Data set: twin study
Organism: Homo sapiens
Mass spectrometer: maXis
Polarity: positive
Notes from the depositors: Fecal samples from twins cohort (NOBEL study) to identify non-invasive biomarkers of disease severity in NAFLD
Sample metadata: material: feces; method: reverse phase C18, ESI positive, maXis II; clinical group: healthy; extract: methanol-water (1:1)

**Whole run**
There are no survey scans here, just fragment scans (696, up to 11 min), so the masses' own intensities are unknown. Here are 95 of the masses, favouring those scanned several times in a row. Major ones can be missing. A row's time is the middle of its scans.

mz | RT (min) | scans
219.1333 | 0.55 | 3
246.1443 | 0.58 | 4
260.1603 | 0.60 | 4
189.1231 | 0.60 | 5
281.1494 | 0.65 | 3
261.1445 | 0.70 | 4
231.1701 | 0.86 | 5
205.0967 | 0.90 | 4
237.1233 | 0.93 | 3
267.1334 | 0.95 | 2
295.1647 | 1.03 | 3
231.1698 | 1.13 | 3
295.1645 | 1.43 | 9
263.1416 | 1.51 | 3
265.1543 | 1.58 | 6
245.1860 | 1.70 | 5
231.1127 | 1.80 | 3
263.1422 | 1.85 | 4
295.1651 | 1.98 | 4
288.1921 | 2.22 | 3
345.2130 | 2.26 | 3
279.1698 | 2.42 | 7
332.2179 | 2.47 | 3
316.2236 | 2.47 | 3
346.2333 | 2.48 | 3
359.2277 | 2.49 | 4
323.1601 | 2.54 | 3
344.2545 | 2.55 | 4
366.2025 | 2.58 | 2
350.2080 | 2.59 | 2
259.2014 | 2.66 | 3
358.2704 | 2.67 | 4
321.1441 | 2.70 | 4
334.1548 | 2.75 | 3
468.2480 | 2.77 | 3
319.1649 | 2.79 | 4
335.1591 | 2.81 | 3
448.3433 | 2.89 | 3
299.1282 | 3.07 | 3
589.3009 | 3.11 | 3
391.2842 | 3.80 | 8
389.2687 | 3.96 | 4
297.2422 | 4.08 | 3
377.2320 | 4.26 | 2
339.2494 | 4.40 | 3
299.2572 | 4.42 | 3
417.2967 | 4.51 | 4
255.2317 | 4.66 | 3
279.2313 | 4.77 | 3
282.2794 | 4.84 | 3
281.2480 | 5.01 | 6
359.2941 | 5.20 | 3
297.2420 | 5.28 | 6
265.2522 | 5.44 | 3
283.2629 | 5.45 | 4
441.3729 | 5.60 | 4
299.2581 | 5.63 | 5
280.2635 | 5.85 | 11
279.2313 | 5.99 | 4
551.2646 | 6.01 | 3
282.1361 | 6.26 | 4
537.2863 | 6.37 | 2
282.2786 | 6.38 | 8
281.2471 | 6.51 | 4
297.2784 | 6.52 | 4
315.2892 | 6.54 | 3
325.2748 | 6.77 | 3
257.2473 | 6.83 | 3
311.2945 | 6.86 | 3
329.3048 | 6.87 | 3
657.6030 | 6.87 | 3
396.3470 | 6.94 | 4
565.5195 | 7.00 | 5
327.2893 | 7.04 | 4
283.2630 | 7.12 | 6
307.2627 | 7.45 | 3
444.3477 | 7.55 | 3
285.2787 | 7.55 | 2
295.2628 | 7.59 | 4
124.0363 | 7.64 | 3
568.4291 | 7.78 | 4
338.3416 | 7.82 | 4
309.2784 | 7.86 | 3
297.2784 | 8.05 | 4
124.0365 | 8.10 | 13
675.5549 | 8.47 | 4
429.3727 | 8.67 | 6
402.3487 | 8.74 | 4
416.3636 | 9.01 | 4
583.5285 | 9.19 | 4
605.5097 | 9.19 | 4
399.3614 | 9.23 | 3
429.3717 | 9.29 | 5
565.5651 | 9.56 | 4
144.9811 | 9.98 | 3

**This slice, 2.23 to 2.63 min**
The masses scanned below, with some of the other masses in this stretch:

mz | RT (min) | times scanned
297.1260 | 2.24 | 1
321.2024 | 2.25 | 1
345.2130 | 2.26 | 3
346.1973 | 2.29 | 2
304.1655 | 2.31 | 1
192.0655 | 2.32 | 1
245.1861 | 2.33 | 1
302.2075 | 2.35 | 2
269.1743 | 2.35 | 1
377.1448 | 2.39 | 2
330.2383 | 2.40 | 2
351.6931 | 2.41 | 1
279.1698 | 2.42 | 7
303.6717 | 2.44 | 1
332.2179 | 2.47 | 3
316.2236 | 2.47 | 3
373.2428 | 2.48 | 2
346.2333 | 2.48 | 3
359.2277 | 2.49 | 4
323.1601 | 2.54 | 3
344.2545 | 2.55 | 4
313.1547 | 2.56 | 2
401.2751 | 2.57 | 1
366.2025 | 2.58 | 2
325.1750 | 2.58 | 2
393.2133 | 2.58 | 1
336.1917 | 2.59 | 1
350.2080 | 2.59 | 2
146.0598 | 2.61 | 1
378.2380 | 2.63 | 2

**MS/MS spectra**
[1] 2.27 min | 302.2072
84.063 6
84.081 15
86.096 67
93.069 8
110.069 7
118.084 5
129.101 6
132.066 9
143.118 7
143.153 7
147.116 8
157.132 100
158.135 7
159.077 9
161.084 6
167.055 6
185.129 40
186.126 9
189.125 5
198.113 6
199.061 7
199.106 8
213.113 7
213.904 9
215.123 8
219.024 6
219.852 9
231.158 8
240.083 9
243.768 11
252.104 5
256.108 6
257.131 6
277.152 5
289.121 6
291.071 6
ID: C14H28N3O4+; most likely C14H27N3O4 as [M+H]+. No structure assigned. This scan alone may not settle the call. Estimated probability 0.80.
Chance of each structure for C14H27N3O4 [M+H]+:
Ala-Ile-Val, CCC(C)C(NC(=O)C(C)N)C(=O)NC(C(=O)O)C(C)C, p=0.28
Ile-Ala-Val, CCC(C)C(N)C(=O)NC(C)C(=O)NC(C(=O)O)C(C)C, p=0.14
Leu-Ala-Val, CC(C)CC(N)C(=O)NC(C)C(=O)NC(C(=O)O)C(C)C, p=0.09
Ala-Leu-Val, CC(C)CC(NC(=O)C(C)N)C(=O)NC(C(=O)O)C(C)C, p=0.07
other, p=0.42
Annotated peaks:
84.081: C5H10N+
86.096: C5H12N+
93.069: C7H9+
129.101: C6H13N2O+
132.066: C5H10NO3+
143.118: C7H15N2O+
143.153: C8H19N2+
147.116: C11H15+
157.132: C8H17N2O+
231.158: C12H23O4+

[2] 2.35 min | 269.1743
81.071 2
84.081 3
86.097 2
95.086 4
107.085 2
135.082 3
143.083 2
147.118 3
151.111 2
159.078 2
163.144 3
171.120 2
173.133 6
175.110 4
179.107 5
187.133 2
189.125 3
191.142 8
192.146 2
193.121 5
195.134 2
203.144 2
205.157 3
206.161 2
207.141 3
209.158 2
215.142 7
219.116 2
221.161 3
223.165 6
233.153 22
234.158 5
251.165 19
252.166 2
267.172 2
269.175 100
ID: Mass differences fit H2O to 251.165, 2 H2O to 233.153, 3 H2O to 215.142, CH2O2 + H2O to 205.157. Low-mass fragments fit 107.085 C8H11+, 84.081 C5H10N+. No confident formula. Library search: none.

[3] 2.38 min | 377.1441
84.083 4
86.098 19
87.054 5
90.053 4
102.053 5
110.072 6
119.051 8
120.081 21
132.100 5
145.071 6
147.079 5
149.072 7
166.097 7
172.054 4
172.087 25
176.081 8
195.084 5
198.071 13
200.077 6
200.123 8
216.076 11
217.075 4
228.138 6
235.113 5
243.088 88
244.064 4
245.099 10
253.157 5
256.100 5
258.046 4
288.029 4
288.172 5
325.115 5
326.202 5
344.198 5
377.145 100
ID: [M+H]+ of C17H20N4O6; best candidate, uncertain: Riboflavin, Cc1cc2nc3c(=O)[nH]c(=O)nc-3n(CC(O)C(O)C(O)CO)c2cc1C. Estimated probability 0.56.
Chance of each structure for C17H20N4O6 [M+H]+:
Riboflavin, Cc1cc2nc3c(=O)[nH]c(=O)nc-3n(CC(O)C(O)C(O)CO)c2cc1C, p=0.56
Cc1ccc2c(nc3c(=O)[nH]c(=O)nc-3n2CC(O)C(O)C(O)CO)c1C, p=0.06
other, p=0.38
Annotated peaks:
120.081: C8H10N+
145.071: C4H9N4O2+
166.097: C8H12N3O+
172.087: C10H10N3+
176.081: C9H10N3O+
198.071: C4H12N3O6+
216.076: C11H10N3O2+
217.075: C15H9N2+
228.138: C15H18NO+
243.088: C12H11N4O2+
245.099: C9H15N3O5+•
325.115: C13H17N4O6+
377.145: C17H21N4O6+ precursor

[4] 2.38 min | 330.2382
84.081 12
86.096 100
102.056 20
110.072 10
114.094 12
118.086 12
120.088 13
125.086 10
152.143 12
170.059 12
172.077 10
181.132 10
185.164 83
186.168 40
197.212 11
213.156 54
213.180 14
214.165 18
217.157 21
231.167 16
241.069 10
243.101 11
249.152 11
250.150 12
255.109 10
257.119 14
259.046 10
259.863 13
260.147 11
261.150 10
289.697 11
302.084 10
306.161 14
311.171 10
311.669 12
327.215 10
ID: Tentative composition C16H32N3O4+.

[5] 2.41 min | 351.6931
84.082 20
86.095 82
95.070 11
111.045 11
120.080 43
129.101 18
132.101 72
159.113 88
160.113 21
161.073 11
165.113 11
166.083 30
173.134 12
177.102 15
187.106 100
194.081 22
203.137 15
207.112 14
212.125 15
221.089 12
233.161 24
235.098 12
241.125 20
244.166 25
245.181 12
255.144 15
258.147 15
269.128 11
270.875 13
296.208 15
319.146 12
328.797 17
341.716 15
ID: Low-mass fragments fit 120.080 C8H10N+. No confident formula. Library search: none.

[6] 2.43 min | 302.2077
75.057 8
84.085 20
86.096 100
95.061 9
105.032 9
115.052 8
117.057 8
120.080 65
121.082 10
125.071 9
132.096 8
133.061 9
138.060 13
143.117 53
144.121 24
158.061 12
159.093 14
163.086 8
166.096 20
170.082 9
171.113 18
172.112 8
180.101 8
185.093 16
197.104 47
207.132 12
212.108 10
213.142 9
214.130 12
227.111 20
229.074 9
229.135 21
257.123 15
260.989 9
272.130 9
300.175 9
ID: C14H28N3O4+; most likely C14H27N3O4 as [M+H]+. No structure assigned. This scan alone may not settle the call. Estimated probability 0.83.
Chance of each structure for C14H27N3O4 [M+H]+:
Val-Ala-Ile, CCC(C)C(NC(=O)C(C)NC(=O)C(N)C(C)C)C(=O)O, p=0.12
Gly-Ile-Ile, CCC(C)C(NC(=O)C(NC(=O)CN)C(C)CC)C(=O)O, p=0.11
Gly-Leu-Ile, CCC(C)C(NC(=O)C(CC(C)C)NC(=O)CN)C(=O)O, p=0.08
Ala-Val-Ile, CCC(C)C(NC(=O)C(NC(=O)C(C)N)C(C)C)C(=O)O, p=0.04
Gly-Ile-Leu, CCC(C)C(NC(=O)CN)C(=O)NC(CC(C)C)C(=O)O, p=0.03
other, p=0.62
Annotated peaks:
86.096: C5H12N+
95.061: C5H7N2+
120.080: C8H10N+
125.071: C6H9N2O+
133.061: C4H9N2O3+
143.117: C7H15N2O+
163.086: C9H11N2O+
170.082: C8H12NO3+
172.112: C12H14N+
197.104: C10H15NO3+•

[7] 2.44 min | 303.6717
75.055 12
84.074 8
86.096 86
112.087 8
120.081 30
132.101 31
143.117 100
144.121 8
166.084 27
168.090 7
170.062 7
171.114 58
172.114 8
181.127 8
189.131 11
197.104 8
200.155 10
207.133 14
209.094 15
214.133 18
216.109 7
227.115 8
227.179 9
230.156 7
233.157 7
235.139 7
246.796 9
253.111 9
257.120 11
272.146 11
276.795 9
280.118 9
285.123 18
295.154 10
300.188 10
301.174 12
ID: Low-mass fragments fit 86.096 C5H12N+, 75.055 C2H7N2O+. No confident formula. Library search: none.

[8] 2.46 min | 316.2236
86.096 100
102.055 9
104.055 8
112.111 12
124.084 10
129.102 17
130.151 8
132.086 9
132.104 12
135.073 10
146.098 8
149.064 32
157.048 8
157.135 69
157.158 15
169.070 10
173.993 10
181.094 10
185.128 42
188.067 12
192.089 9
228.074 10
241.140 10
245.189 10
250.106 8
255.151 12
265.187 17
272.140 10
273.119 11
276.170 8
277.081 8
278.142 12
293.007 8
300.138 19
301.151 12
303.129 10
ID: Tentative composition C15H30N3O4+. This scan alone may not settle the call.

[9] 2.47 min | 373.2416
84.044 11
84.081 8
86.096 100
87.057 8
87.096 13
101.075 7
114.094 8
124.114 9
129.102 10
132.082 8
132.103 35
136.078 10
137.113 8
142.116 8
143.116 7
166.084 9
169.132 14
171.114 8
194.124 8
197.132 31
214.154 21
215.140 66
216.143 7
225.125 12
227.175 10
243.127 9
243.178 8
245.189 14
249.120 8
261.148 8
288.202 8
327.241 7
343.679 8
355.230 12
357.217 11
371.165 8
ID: Tentative composition C17H33N4O5+. This scan alone may not settle the call. Estimated probability 0.79.
Chance of each structure for C17H32N4O5 [M+H]+:
Leu-Gln-Ile, CCC(C)C(NC(=O)C(CCC(N)=O)NC(=O)C(N)CC(C)C)C(=O)O, p=0.07
Ile-Gln-Ile, CCC(C)C(N)C(=O)NC(CCC(N)=O)C(=O)NC(C(=O)O)C(C)CC, p=0.06
Leu-Gln-Leu, CC(C)CC(N)C(=O)NC(CCC(N)=O)C(=O)NC(CC(C)C)C(=O)O, p=0.06
Ile-Gln-Leu, CCC(C)C(N)C(=O)NC(CCC(N)=O)C(=O)NC(CC(C)C)C(=O)O, p=0.06
other, p=0.75
Annotated peaks:
84.044: C4H6NO+
84.081: C5H10N+
86.096: C5H12N+
129.102: C6H13N2O+
169.132: C9H17N2O+
197.132: C15H17+
214.154: C10H20N3O2+
225.125: C14H15N3+•
227.175: C12H23N2O2+
245.189: C15H23N3+•

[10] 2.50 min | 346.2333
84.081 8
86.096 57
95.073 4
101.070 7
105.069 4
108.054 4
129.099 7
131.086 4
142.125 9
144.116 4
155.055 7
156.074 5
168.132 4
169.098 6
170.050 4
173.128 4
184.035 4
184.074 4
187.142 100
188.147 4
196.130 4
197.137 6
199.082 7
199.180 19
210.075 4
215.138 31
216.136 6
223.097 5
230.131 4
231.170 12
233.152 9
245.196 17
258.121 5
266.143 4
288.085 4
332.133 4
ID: C16H32N3O5+; most likely C16H31N3O5 as [M+H]+. No structure assigned. This scan alone may not settle the call. Estimated probability 0.93.
Annotated peaks:
84.081: C5H10N+
86.096: C5H12N+
101.070: C4H9N2O+
131.086: C10H11+
199.180: C11H23N2O+
215.138: C10H19N2O3+
231.170: C11H23N2O3+

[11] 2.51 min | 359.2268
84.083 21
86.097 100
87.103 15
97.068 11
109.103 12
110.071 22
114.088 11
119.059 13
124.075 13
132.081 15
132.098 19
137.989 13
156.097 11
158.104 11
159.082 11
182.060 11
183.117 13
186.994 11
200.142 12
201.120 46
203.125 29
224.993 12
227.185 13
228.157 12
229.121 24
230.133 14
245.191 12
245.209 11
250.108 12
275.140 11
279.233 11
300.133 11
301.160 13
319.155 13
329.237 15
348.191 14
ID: Ion formula C16H31N4O5+; adduct and structure open. This scan alone may not settle the call.

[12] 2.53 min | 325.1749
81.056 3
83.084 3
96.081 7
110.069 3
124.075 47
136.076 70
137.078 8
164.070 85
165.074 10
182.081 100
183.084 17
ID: C16H25N2O5+; most likely C16H24N2O5 as [M+H]+. No structure assigned. This scan alone may not settle the call. Estimated probability 0.73.
Annotated peaks:
96.081: C6H10N+
124.075: C7H10NO+
136.076: C8H10NO+
164.070: C9H10NO2+
182.081: C9H12NO3+

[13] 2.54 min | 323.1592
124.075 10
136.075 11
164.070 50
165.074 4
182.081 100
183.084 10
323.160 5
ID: Tentative composition C16H23N2O5+. Estimated probability 0.51.
Annotated peaks:
124.075: C7H10NO+
136.075: C8H10NO+
164.070: C9H10NO2+
182.081: C9H12NO3+
323.160: C16H23N2O5+ precursor

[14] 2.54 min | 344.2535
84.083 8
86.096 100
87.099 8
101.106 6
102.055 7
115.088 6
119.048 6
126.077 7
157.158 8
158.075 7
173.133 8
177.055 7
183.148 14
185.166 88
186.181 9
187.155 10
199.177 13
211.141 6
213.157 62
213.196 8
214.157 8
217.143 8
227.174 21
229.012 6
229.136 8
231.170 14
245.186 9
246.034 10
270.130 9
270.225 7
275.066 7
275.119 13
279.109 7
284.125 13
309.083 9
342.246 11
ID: Tentative composition C17H34N3O4+.

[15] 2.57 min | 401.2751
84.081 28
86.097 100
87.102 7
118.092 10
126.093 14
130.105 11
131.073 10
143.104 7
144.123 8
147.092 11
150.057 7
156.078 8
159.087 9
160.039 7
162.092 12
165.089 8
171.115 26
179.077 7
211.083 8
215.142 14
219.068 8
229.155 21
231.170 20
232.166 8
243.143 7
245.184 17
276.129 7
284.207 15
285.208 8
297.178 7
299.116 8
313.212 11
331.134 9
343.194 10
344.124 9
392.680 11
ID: Low-mass fragments fit 86.097 C5H12N+, 84.081 C5H10N+. No confident formula. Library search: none.

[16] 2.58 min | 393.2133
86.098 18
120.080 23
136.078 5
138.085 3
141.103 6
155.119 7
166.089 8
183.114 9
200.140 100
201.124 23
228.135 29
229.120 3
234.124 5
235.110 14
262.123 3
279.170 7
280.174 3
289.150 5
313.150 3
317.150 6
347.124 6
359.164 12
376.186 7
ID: Tentative composition C19H29N4O5+. Estimated probability 0.60.
Chance of each structure for C19H28N4O5 [M+H]+:
Leu-Asn-Phe, CC(C)CC(N)C(=O)NC(CC(N)=O)C(=O)NC(Cc1ccccc1)C(=O)O, p=0.10
Asn-Leu-Phe, CC(C)CC(NC(=O)C(N)CC(N)=O)C(=O)NC(Cc1ccccc1)C(=O)O, p=0.09
Asn-Ile-Phe, CCC(C)C(NC(=O)C(N)CC(N)=O)C(=O)NC(Cc1ccccc1)C(=O)O, p=0.08
Ile-Asn-Phe, CCC(C)C(N)C(=O)NC(CC(N)=O)C(=O)NC(Cc1ccccc1)C(=O)O, p=0.06
other, p=0.67
Annotated peaks:
120.080: C8H10N+
141.103: C7H13N2O+
201.124: C9H17N2O3+
228.135: C10H18N3O3+
279.170: C15H23N2O3+
289.150: C11H21N4O5+
317.150: C17H21N2O4+
376.186: C19H26N3O5+

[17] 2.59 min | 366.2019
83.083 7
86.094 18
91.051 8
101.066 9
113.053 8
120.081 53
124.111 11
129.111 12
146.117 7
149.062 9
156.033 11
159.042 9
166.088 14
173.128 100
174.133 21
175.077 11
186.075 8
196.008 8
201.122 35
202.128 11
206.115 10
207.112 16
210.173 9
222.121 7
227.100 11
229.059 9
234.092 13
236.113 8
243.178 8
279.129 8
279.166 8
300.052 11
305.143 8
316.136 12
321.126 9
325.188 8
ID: C18H28N3O5+; most likely C18H27N3O5 as [M+H]+. No structure assigned. Estimated probability 0.82.
Chance of each structure for C18H27N3O5 [M+H]+:
Ser-Leu-Phe, CC(C)CC(NC(=O)C(N)CO)C(=O)NC(Cc1ccccc1)C(=O)O, p=0.15
Leu-Ser-Phe, CC(C)CC(N)C(=O)NC(CO)C(=O)NC(Cc1ccccc1)C(=O)O, p=0.11
Ser-Ile-Phe, CCC(C)C(NC(=O)C(N)CO)C(=O)NC(Cc1ccccc1)C(=O)O, p=0.09
Thr-Val-Phe, CC(C)C(NC(=O)C(N)C(C)O)C(=O)NC(Cc1ccccc1)C(=O)O, p=0.06
other, p=0.59
Annotated peaks:
120.081: C8H10N+
124.111: C8H14N+
146.117: C7H16NO2+
173.128: C8H17N2O2+
186.075: C8H12NO4+
207.112: C11H15N2O2+

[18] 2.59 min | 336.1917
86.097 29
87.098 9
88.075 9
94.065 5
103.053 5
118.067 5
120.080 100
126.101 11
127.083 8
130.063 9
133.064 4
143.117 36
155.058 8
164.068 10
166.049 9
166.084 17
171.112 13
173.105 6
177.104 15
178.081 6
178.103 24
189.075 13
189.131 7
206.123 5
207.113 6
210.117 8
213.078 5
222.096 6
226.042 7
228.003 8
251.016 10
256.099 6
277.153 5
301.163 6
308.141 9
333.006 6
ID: C17H26N3O4+; most likely C17H25N3O4 as [M+H]+. No structure assigned. Estimated probability 0.80.
Chance of each structure for C17H25N3O4 [M+H]+:
Gly-Leu-Phe, CC(C)CC(NC(=O)CN)C(=O)NC(Cc1ccccc1)C(=O)O, p=0.22
Leu-Gly-Phe, CC(C)CC(N)C(=O)NCC(=O)NC(Cc1ccccc1)C(=O)O, p=0.14
Phe-Gly-Leu, CC(C)CC(NC(=O)CNC(=O)C(N)Cc1ccccc1)C(=O)O, p=0.04
Ile-Gly-Phe, CCC(C)C(N)C(=O)NCC(=O)NC(Cc1ccccc1)C(=O)O, p=0.03
other, p=0.57
Annotated peaks:
86.097: C5H12N+
88.075: C4H10NO+
94.065: C6H8N+
103.053: C8H7+
120.080: C8H10N+
133.064: C9H9O+
143.117: C7H15N2O+
166.049: C8H8NO3+
171.112: C8H15N2O2+
207.113: C11H15N2O2+
277.153: C15H21N2O3+

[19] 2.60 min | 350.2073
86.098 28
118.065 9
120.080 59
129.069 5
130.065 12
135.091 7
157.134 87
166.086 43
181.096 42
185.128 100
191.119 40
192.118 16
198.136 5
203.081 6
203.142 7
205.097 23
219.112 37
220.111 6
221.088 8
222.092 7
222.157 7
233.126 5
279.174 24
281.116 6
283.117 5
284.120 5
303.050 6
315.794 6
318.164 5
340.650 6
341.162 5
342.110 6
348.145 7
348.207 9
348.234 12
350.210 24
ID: [M+H]+ of C18H27N3O4; a weak lead is Ala-Leu-Phe, CC(C)CC(NC(=O)C(C)N)C(=O)NC(Cc1ccccc1)C(=O)O or something close to it. Estimated probability 0.52.
Chance of each structure for C18H27N3O4 [M+H]+:
Ala-Leu-Phe, CC(C)CC(NC(=O)C(C)N)C(=O)NC(Cc1ccccc1)C(=O)O, p=0.40
Ala-Ile-Phe, CCC(C)C(NC(=O)C(C)N)C(=O)NC(Cc1ccccc1)C(=O)O, p=0.04
Ala-Phe-Leu, CC(C)CC(NC(=O)C(Cc1ccccc1)NC(=O)C(C)N)C(=O)O, p=0.03
other, p=0.53
Annotated peaks:
118.065: C8H8N+
120.080: C8H10N+
129.069: C10H9+
130.065: C9H8N+
135.091: C8H11N2+
157.134: C8H17N2O+
166.086: C9H12NO2+
181.096: C9H13N2O2+
185.128: C9H17N2O2+
203.081: C11H11N2O2+
203.142: C14H19O+
205.097: C11H13N2O2+
219.112: C12H15N2O2+
220.111: C16H14N+
279.174: C18H21N3+•
350.210: C18H28N3O4+ precursor

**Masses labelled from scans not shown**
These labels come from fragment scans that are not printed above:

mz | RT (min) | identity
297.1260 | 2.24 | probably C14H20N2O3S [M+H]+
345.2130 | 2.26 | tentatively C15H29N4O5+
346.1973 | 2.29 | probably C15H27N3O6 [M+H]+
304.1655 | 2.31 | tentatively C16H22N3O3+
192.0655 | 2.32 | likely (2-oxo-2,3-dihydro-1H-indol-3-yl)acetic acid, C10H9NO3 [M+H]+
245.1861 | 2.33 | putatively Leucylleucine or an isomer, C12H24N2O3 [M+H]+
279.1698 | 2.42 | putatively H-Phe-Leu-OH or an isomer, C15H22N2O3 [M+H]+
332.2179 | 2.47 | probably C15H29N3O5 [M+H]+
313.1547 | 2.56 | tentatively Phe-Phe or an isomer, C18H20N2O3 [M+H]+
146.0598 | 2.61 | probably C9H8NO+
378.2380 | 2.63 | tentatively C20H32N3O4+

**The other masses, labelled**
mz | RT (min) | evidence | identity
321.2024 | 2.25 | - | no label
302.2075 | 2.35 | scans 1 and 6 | probably C14H27N3O4 [M+H]+
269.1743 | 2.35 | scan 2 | no label
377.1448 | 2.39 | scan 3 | tentatively Riboflavin, C17H20N4O6 [M+H]+
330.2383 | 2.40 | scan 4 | tentatively C16H32N3O4+
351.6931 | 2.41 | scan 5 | no label
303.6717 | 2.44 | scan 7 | no label
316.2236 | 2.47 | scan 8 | tentatively C15H30N3O4+
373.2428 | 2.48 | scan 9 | tentatively C17H33N4O5+
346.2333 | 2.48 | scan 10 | probably C16H31N3O5 [M+H]+
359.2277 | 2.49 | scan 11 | probably C16H31N4O5+
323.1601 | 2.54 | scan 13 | tentatively C16H23N2O5+
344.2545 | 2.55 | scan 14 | tentatively C17H34N3O4+
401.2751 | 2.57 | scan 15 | no label
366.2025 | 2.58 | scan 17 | probably C18H27N3O5 [M+H]+
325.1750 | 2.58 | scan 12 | probably C16H24N2O5 [M+H]+
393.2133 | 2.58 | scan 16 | tentatively C19H29N4O5+
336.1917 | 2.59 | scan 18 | probably C17H25N3O4 [M+H]+
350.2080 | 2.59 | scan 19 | tentatively Ala-Leu-Phe or an isomer, C18H27N3O4 [M+H]+